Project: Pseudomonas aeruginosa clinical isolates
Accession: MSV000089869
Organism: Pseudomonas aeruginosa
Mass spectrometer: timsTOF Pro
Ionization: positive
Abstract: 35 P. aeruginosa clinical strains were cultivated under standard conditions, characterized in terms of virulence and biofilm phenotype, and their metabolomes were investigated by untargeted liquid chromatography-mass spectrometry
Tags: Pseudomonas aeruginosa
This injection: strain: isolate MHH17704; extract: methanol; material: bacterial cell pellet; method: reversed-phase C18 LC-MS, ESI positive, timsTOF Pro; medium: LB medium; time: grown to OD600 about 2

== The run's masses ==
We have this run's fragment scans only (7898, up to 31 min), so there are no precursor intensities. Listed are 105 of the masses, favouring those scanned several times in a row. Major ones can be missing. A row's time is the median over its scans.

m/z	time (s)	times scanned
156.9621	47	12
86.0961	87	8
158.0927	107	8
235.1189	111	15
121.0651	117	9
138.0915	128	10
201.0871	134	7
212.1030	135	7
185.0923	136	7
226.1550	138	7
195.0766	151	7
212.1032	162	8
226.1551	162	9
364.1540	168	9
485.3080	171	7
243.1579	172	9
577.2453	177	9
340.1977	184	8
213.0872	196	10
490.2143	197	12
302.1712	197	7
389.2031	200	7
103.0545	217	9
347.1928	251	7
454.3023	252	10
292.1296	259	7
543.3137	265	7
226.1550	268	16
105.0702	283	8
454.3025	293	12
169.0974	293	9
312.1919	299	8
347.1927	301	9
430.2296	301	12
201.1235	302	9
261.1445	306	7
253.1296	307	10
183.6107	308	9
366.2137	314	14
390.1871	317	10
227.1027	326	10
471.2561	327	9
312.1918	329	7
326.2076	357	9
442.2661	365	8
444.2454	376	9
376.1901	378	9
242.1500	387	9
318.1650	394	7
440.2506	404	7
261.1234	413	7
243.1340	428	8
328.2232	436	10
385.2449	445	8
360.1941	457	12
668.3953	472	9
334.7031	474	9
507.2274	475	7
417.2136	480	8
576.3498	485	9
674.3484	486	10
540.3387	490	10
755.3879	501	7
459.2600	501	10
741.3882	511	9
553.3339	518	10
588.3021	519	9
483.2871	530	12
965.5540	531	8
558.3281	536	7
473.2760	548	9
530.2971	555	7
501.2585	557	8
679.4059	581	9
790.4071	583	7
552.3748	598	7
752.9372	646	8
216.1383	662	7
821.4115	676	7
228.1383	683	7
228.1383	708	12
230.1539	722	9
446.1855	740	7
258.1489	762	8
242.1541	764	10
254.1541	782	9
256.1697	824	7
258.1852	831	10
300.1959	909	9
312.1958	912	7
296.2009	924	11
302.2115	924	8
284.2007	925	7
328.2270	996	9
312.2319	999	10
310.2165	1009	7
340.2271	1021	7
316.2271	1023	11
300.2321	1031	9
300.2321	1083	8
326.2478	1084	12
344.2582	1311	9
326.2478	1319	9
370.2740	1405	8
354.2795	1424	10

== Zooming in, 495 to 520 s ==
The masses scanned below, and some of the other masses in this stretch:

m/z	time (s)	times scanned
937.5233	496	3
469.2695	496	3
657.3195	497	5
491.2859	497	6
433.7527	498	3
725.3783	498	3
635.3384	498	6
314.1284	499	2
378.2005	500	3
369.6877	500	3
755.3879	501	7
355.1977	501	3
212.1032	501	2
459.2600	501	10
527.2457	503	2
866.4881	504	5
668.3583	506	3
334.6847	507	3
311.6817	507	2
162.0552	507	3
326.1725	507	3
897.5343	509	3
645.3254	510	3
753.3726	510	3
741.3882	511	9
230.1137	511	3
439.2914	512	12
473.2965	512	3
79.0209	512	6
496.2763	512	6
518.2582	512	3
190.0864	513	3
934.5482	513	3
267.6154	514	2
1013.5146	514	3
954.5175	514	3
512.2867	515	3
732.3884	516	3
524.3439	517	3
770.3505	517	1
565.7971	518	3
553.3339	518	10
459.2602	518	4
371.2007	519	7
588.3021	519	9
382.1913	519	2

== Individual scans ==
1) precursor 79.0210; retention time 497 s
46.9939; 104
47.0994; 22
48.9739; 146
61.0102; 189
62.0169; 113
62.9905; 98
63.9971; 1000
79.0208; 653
Likely Dimethyl sulfoxide, C[S+](C)[O-] (C2H6OS, [M+H]+).
Structure candidates for C2H6OS [M+H]+, most likely first:
  Dimethyl sulfoxide, C[S+](C)[O-] 78%
  not listed 22%
Peak formulas, by exact mass:
  79.0208: precursor
  62.9905: CH3OS+ loss of CH4
  61.0102: C2H5S+ loss of H2O
  48.9739: HOS+ loss of C2H6

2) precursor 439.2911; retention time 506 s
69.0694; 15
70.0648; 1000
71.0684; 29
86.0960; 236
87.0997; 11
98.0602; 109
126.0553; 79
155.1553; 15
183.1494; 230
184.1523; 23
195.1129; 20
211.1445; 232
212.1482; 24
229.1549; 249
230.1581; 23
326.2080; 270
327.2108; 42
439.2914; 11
C22H39N4O5+; most likely C22H38N4O5 as [M+H]+. No structure assigned.
Structure candidates for C22H38N4O5 [M+H]+, most likely first:
  CC(C)CC(N)C(=O)N1CCCC1C(=O)N1CCCC1C(=O)NC(CC(C)C)C(=O)O 4%
  CCC(C)C(NC(=O)C1CCCN1C(=O)C1CCCN1C(=O)C(N)CC(C)C)C(=O)O (in silico) 4%
  CCC(C)C(N)C(=O)N1CCCC1C(=O)N1CCCC1C(=O)NC(C(=O)O)C(C)CC (in silico) 3%
  CCC(C)C(N)C(=O)N1CCCC1C(=O)N1CCCC1C(=O)NC(CC(C)C)C(=O)O (in silico) 3%
  not listed 86%
Peak formulas, by exact mass:
  439.2914: precursor
  326.2080: C16H28N3O4+
  229.1549: C11H21N2O3+
  211.1445: C11H19N2O2+
  183.1494: C10H19N2O+
  126.0553: C6H8NO2+
  98.0602: C5H8NO+
  86.0960: C5H12N+
  70.0648: C4H8N+

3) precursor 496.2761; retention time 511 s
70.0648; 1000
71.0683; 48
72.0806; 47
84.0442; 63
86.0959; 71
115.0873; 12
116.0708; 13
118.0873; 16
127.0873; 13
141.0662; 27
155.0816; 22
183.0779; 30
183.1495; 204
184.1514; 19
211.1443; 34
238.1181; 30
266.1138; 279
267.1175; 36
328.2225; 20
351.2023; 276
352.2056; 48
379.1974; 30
C23H38N5O7+; most likely C23H37N5O7 as [M+H]+. No structure assigned.
Structure candidates for C23H37N5O7 [M+H]+, most likely first:
  CCC(C)C(NC(=O)C1CCCN1C(=O)CNC(=O)C1CCC(=O)N1)C(=O)NC(C(=O)O)C(C)C (in silico) 8%
  CC(C)CC(NC(=O)C1CCCN1C(=O)CNC(=O)C1CCC(=O)N1)C(=O)NC(C(=O)O)C(C)C (in silico) 6%
  not listed 86%
Peak formulas, by exact mass:
  351.2023: C17H27N4O4+
  266.1138: C12H16N3O4+
  183.1495: C10H19N2O+
  86.0959: C5H12N+
  84.0442: C4H6NO+
  72.0806: C4H10N+
  70.0648: C4H8N+

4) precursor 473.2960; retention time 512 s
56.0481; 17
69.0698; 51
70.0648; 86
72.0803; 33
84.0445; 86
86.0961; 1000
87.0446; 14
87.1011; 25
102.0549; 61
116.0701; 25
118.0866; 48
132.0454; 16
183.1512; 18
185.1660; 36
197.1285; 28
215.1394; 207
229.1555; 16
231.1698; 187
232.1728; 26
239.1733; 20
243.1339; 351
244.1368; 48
The ion is C22H41N4O7+.
Peak formulas, by exact mass:
  243.1339: C11H19N2O4+
  231.1698: C11H23N2O3+
  215.1394: C10H19N2O3+
  118.0866: C5H12NO2+
  102.0549: C4H8NO2+
  86.0961: C5H12N+
  84.0445: C4H6NO+
  70.0648: C4H8N+
  69.0698: C5H9+

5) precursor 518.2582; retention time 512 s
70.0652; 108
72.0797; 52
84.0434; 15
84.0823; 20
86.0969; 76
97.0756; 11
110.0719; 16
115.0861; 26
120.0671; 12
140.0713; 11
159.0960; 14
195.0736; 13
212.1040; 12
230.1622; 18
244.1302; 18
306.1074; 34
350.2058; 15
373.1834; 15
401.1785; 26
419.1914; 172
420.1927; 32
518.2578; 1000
Elutes with scan 3, and the two masses fit one molecule, C23H37N5O7, as [M+H]+ there and [M+Na]+ here. The ion is then C23H37N5NaO7+.
Structure candidates for C23H37N5O7 [M+Na]+, most likely first:
  CCC(C)C(NC(=O)C1CCCN1C(=O)CNC(=O)C1CCC(=O)N1)C(=O)NC(C(=O)O)C(C)C (in silico) 6%
  CC(C)CC(NC(=O)C1CCCN1C(=O)CNC(=O)C1CCC(=O)N1)C(=O)NC(C(=O)O)C(C)C (in silico) 4%
  not listed 90%
Peak formulas, by exact mass:
  518.2578: precursor
  419.1914: C18H28N4NaO6+ loss of C5H9NO
  350.2058: C16H29N3NaO4+
  306.1074: C12H17N3NaO5+
  140.0713: C7H10NO2+
  115.0861: C5H11N2O+
  110.0719: C5H8N3+
  97.0756: C5H9N2+
  86.0969: C5H12N+
  70.0652: C4H8N+

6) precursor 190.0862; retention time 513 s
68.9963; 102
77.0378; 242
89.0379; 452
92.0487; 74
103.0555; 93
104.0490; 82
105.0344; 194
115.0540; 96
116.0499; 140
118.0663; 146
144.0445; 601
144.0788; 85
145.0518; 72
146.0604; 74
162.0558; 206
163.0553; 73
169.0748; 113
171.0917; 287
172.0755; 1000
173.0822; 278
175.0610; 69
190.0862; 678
Best ion formula, uncertain: C11H12NO2+. This spectrum alone may not be enough to confirm it.
Peak formulas, by exact mass:
  190.0862: precursor
  172.0755: C11H10NO+ loss of H2O
  162.0558: C9H8NO2+ loss of C2H4
  146.0604: C9H8NO+ loss of C2H4O
  144.0445: C9H6NO+ loss of C2H6O
  116.0499: C8H6N+ loss of C3H6O2
  115.0540: C9H7+ loss of C2H5NO2
  105.0344: C7H5O+ loss of C4H7NO
  104.0490: C7H6N+ loss of C4H6O2
  92.0487: C6H6N+ loss of C5H6O2
  89.0379: C7H5+
  77.0378: C6H5+
  68.9963: C3HO2+

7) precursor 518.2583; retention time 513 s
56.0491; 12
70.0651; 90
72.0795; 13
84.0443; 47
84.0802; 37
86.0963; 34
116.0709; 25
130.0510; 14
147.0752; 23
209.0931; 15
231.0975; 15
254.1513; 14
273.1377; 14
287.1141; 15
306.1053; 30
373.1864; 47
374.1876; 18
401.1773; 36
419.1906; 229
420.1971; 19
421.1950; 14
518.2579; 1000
Comes out with scan 3, and the two masses fit one molecule, C23H37N5O7, as [M+H]+ there and [M+Na]+ here. That would make the ion C23H37N5NaO7+.
Structure candidates for C23H37N5O7 [M+Na]+, most likely first:
  CCC(C)C(NC(=O)C1CCCN1C(=O)CNC(=O)C1CCC(=O)N1)C(=O)NC(C(=O)O)C(C)C (in silico) 6%
  CC(C)CC(NC(=O)C1CCCN1C(=O)CNC(=O)C1CCC(=O)N1)C(=O)NC(C(=O)O)C(C)C (in silico) 4%
  not listed 90%
Peak formulas, by exact mass:
  518.2579: precursor
  419.1906: C18H28N4NaO6+ loss of C5H9NO
  306.1053: C9H16N5O7+
  287.1141: C14H15N4O3+
  231.0975: C9H15N2O5+
  130.0510: C5H8NO3+
  116.0709: C5H10NO2+
  86.0963: C5H12N+
  84.0802: C5H10N+
  84.0443: C4H6NO+
  70.0651: C4H8N+
  56.0491: C3H6N+

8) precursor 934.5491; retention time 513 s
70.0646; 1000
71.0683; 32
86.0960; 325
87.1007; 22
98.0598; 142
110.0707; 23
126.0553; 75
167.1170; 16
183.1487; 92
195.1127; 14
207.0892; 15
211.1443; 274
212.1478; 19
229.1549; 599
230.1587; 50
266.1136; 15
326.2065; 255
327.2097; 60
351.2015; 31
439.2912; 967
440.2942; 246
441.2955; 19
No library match. Formula: undetermined. By mass alone: 126.0553 C6H8NO2+, 98.0598 C5H8NO+, 86.0960 C5H12N+, 70.0646 C4H8N+. Possible markers: 86.0960 (leucine or isoleucine immonium), 70.0646 (proline immonium).

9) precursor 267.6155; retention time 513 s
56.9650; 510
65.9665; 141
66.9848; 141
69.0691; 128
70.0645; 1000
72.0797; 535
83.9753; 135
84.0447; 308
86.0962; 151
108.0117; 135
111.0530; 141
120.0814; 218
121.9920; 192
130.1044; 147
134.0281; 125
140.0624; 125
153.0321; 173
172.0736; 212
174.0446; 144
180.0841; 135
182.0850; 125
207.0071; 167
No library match. Formula: undetermined.

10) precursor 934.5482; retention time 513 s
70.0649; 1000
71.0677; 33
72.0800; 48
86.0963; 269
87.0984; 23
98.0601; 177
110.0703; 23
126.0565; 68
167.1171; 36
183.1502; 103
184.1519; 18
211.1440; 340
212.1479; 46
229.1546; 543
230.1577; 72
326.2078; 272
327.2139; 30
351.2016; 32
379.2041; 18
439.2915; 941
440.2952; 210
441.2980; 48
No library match. Formula: undetermined. By mass alone: 98.0601 C5H8NO+, 86.0963 C5H12N+, 70.0649 C4H8N+. Possible markers: 86.0963 (leucine or isoleucine immonium), 70.0649 (proline immonium).

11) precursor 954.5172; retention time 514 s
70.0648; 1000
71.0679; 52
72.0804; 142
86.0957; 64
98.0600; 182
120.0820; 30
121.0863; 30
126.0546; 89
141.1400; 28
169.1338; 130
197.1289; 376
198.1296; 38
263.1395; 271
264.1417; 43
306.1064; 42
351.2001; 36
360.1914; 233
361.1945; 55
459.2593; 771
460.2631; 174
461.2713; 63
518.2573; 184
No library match. Formula: undetermined. By mass alone: 169.1338 C9H17N2O+, 98.0600 C5H8NO+, 72.0804 C4H10N+, 70.0648 C4H8N+. Possible markers: 70.0648 (proline immonium).

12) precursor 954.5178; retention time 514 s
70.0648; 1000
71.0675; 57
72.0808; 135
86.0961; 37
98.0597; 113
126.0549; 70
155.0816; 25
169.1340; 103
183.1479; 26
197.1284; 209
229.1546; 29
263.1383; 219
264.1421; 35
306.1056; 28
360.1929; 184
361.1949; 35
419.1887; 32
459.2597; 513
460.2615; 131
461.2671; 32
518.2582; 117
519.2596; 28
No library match. Formula: undetermined. By mass alone: 169.1340 C9H17N2O+, 126.0549 C6H8NO2+, 72.0808 C4H10N+, 70.0648 C4H8N+. Possible markers: 70.0648 (proline immonium).

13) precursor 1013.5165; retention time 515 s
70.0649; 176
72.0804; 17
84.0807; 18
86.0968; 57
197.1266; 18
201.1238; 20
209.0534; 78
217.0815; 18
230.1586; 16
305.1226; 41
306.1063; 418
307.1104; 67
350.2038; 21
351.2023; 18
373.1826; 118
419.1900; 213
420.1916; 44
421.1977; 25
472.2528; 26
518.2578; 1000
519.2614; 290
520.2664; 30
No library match. Formula: undetermined. By mass alone: 86.0968 C5H12N+, 70.0649 C4H8N+. Possible markers: 70.0649 (proline immonium).

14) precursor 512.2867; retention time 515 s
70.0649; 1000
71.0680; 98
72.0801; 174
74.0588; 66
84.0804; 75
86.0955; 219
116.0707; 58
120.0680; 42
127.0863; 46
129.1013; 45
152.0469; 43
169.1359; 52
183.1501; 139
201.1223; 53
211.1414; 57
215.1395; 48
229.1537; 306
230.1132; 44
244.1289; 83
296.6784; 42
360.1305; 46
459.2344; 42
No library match. Formula: undetermined. By mass alone: 116.0707 C5H10NO2+, 84.0804 C5H10N+, 70.0649 C4H8N+. Possible markers: 70.0649 (proline immonium).

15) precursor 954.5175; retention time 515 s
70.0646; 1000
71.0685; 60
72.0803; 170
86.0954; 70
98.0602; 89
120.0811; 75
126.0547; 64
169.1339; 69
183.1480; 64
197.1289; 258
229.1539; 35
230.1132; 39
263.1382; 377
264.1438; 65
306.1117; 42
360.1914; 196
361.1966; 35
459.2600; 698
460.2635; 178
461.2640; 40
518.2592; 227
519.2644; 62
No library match. Formula: undetermined. By mass alone: 169.1339 C9H17N2O+, 120.0811 C8H10N+, 98.0602 C5H8NO+.

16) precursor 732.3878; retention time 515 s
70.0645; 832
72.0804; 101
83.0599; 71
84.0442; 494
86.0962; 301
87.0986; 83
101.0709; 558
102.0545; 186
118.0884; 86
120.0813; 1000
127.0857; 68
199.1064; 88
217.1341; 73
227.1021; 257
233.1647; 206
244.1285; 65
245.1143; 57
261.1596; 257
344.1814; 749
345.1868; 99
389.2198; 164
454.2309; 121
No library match. Formula: undetermined. By mass alone: 120.0813 C8H10N+, 102.0545 C4H8NO2+, 101.0709 C4H9N2O+, 86.0962 C5H12N+, 84.0442 C4H6NO+, 83.0599 C4H7N2+, 72.0804 C4H10N+. Possible markers: 120.0813 (phenylalanine immonium), 86.0962 (leucine or isoleucine immonium), 84.0442 (glutamate or glutamine fragment).

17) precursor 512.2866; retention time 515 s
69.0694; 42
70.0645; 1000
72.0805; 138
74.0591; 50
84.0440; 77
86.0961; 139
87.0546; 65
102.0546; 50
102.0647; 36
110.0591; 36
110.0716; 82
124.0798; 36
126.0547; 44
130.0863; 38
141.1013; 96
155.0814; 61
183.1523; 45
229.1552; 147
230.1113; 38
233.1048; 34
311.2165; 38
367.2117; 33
Best ion formula, uncertain: C27H38N5O5+. This ion alone may not settle the call.
Peak formulas, by exact mass:
  229.1552: C11H21N2O3+
  155.0814: C7H11N2O2+
  126.0547: C6H8NO2+
  110.0716: C5H8N3+
  102.0546: C4H8NO2+
  87.0546: C3H7N2O+
  86.0961: C5H12N+
  84.0440: C4H6NO+
  72.0805: C4H10N+
  70.0645: C4H8N+
  69.0694: C5H9+

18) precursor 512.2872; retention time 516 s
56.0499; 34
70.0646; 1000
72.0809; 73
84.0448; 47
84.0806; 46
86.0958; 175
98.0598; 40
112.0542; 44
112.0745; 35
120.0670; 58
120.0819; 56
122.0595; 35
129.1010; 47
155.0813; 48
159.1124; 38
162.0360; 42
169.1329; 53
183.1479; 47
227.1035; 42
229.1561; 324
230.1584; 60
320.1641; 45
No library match. Formula: undetermined. By mass alone: 72.0809 C4H10N+, 70.0646 C4H8N+. Possible markers: 70.0646 (proline immonium).

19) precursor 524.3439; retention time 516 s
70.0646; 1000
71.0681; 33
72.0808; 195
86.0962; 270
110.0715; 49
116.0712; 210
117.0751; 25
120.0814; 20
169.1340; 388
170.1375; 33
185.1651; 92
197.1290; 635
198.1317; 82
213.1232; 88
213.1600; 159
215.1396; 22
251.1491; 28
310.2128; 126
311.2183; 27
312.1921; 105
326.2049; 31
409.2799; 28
Tentatively CC(C)CC(NC(=O)C(N)C(C)C)C(=O)N1CCCC1C(=O)NC(C(=O)N1CCCC1C(=O)O)C(C)C or a related isomer (C26H45N5O6, [M+H]+).
Peak formulas, by exact mass:
  312.1921: C15H26N3O4+
  310.2128: C16H28N3O3+
  213.1600: C11H21N2O2+
  213.1232: C10H17N2O3+
  197.1290: C10H17N2O2+
  185.1651: C10H21N2O+
  169.1340: C9H17N2O+
  116.0712: C5H10NO2+
  110.0715: C5H8N3+
  86.0962: C5H12N+
  72.0808: C4H10N+
  70.0646: C4H8N+

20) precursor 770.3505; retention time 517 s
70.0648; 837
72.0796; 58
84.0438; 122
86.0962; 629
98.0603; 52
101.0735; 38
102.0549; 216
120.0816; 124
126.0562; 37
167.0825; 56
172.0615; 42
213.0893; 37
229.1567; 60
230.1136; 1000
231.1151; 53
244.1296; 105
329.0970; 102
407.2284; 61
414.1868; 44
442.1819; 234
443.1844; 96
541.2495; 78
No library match. Formula: undetermined. By mass alone: 102.0549 C4H8NO2+, 98.0603 C5H8NO+, 86.0962 C5H12N+, 70.0648 C4H8N+. Possible markers: 86.0962 (leucine or isoleucine immonium), 70.0648 (proline immonium).

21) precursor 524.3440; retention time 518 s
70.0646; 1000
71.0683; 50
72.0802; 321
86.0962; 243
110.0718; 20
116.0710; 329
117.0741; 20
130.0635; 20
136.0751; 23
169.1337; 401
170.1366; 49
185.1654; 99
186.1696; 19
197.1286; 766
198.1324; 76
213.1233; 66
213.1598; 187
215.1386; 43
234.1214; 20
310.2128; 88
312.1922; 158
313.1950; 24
Tentatively CC(C)CC(NC(=O)C(N)C(C)C)C(=O)N1CCCC1C(=O)NC(C(=O)N1CCCC1C(=O)O)C(C)C or a related isomer (C26H45N5O6, [M+H]+).
Peak formulas, by exact mass:
  312.1922: C15H26N3O4+
  310.2128: C16H28N3O3+
  215.1386: C10H19N2O3+
  213.1598: C11H21N2O2+
  213.1233: C10H17N2O3+
  197.1286: C10H17N2O2+
  185.1654: C10H21N2O+
  169.1337: C9H17N2O+
  116.0710: C5H10NO2+
  86.0962: C5H12N+
  72.0802: C4H10N+
  70.0646: C4H8N+

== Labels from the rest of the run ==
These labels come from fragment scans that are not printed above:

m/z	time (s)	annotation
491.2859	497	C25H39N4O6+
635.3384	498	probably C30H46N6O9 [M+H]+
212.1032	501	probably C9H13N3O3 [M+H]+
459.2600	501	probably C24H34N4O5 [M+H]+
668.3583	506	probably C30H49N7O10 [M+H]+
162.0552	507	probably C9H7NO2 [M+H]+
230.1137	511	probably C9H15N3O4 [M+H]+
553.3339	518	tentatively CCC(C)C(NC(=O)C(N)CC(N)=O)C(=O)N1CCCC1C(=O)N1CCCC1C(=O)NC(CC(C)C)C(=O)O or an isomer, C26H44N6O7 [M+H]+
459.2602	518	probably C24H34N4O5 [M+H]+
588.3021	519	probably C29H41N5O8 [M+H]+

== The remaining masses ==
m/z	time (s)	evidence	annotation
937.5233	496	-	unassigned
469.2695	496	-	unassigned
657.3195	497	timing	probably [M+Na]+ of the molecule that gives 635.3384 (C30H46N6O9)
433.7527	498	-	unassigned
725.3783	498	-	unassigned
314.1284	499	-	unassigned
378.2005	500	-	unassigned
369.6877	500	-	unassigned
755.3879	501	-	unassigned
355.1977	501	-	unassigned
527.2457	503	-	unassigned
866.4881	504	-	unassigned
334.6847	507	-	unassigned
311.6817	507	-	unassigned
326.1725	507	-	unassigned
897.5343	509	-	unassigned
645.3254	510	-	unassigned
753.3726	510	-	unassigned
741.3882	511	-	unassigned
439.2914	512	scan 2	probably C22H38N4O5 [M+H]+
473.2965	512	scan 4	C22H41N4O7+
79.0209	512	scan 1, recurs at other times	likely Dimethyl sulfoxide, C2H6OS [M+H]+, usually a lab contaminant (perhaps background, or a peak's tail)
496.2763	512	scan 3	probably C23H37N5O7 [M+H]+
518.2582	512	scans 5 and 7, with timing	probably [M+Na]+ of the molecule that gives 496.2763 (C23H37N5O7)
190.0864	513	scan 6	tentatively C11H12NO2+
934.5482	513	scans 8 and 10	unassigned
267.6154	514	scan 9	unassigned
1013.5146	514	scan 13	unassigned
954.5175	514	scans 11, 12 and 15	unassigned
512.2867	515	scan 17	tentatively C27H38N5O5+
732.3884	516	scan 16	unassigned
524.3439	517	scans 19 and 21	tentatively CC(C)CC(NC(=O)C(N)C(C)C)C(=O)N1CCCC1C(=O)NC(C(=O)N1CCCC1C(=O)O)C(C)C or an isomer, C26H45N5O6 [M+H]+
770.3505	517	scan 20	unassigned
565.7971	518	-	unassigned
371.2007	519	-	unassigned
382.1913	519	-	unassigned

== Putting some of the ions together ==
- At 498 s, 2 masses probably come from one molecule, C30H46N6O9: 635.3384 [M+H]+ and 657.3195 [M+Na]+.
- At 512 s, 2 masses probably come from one molecule, C23H37N5O7: 496.2763 [M+H]+ and 518.2582 [M+Na]+.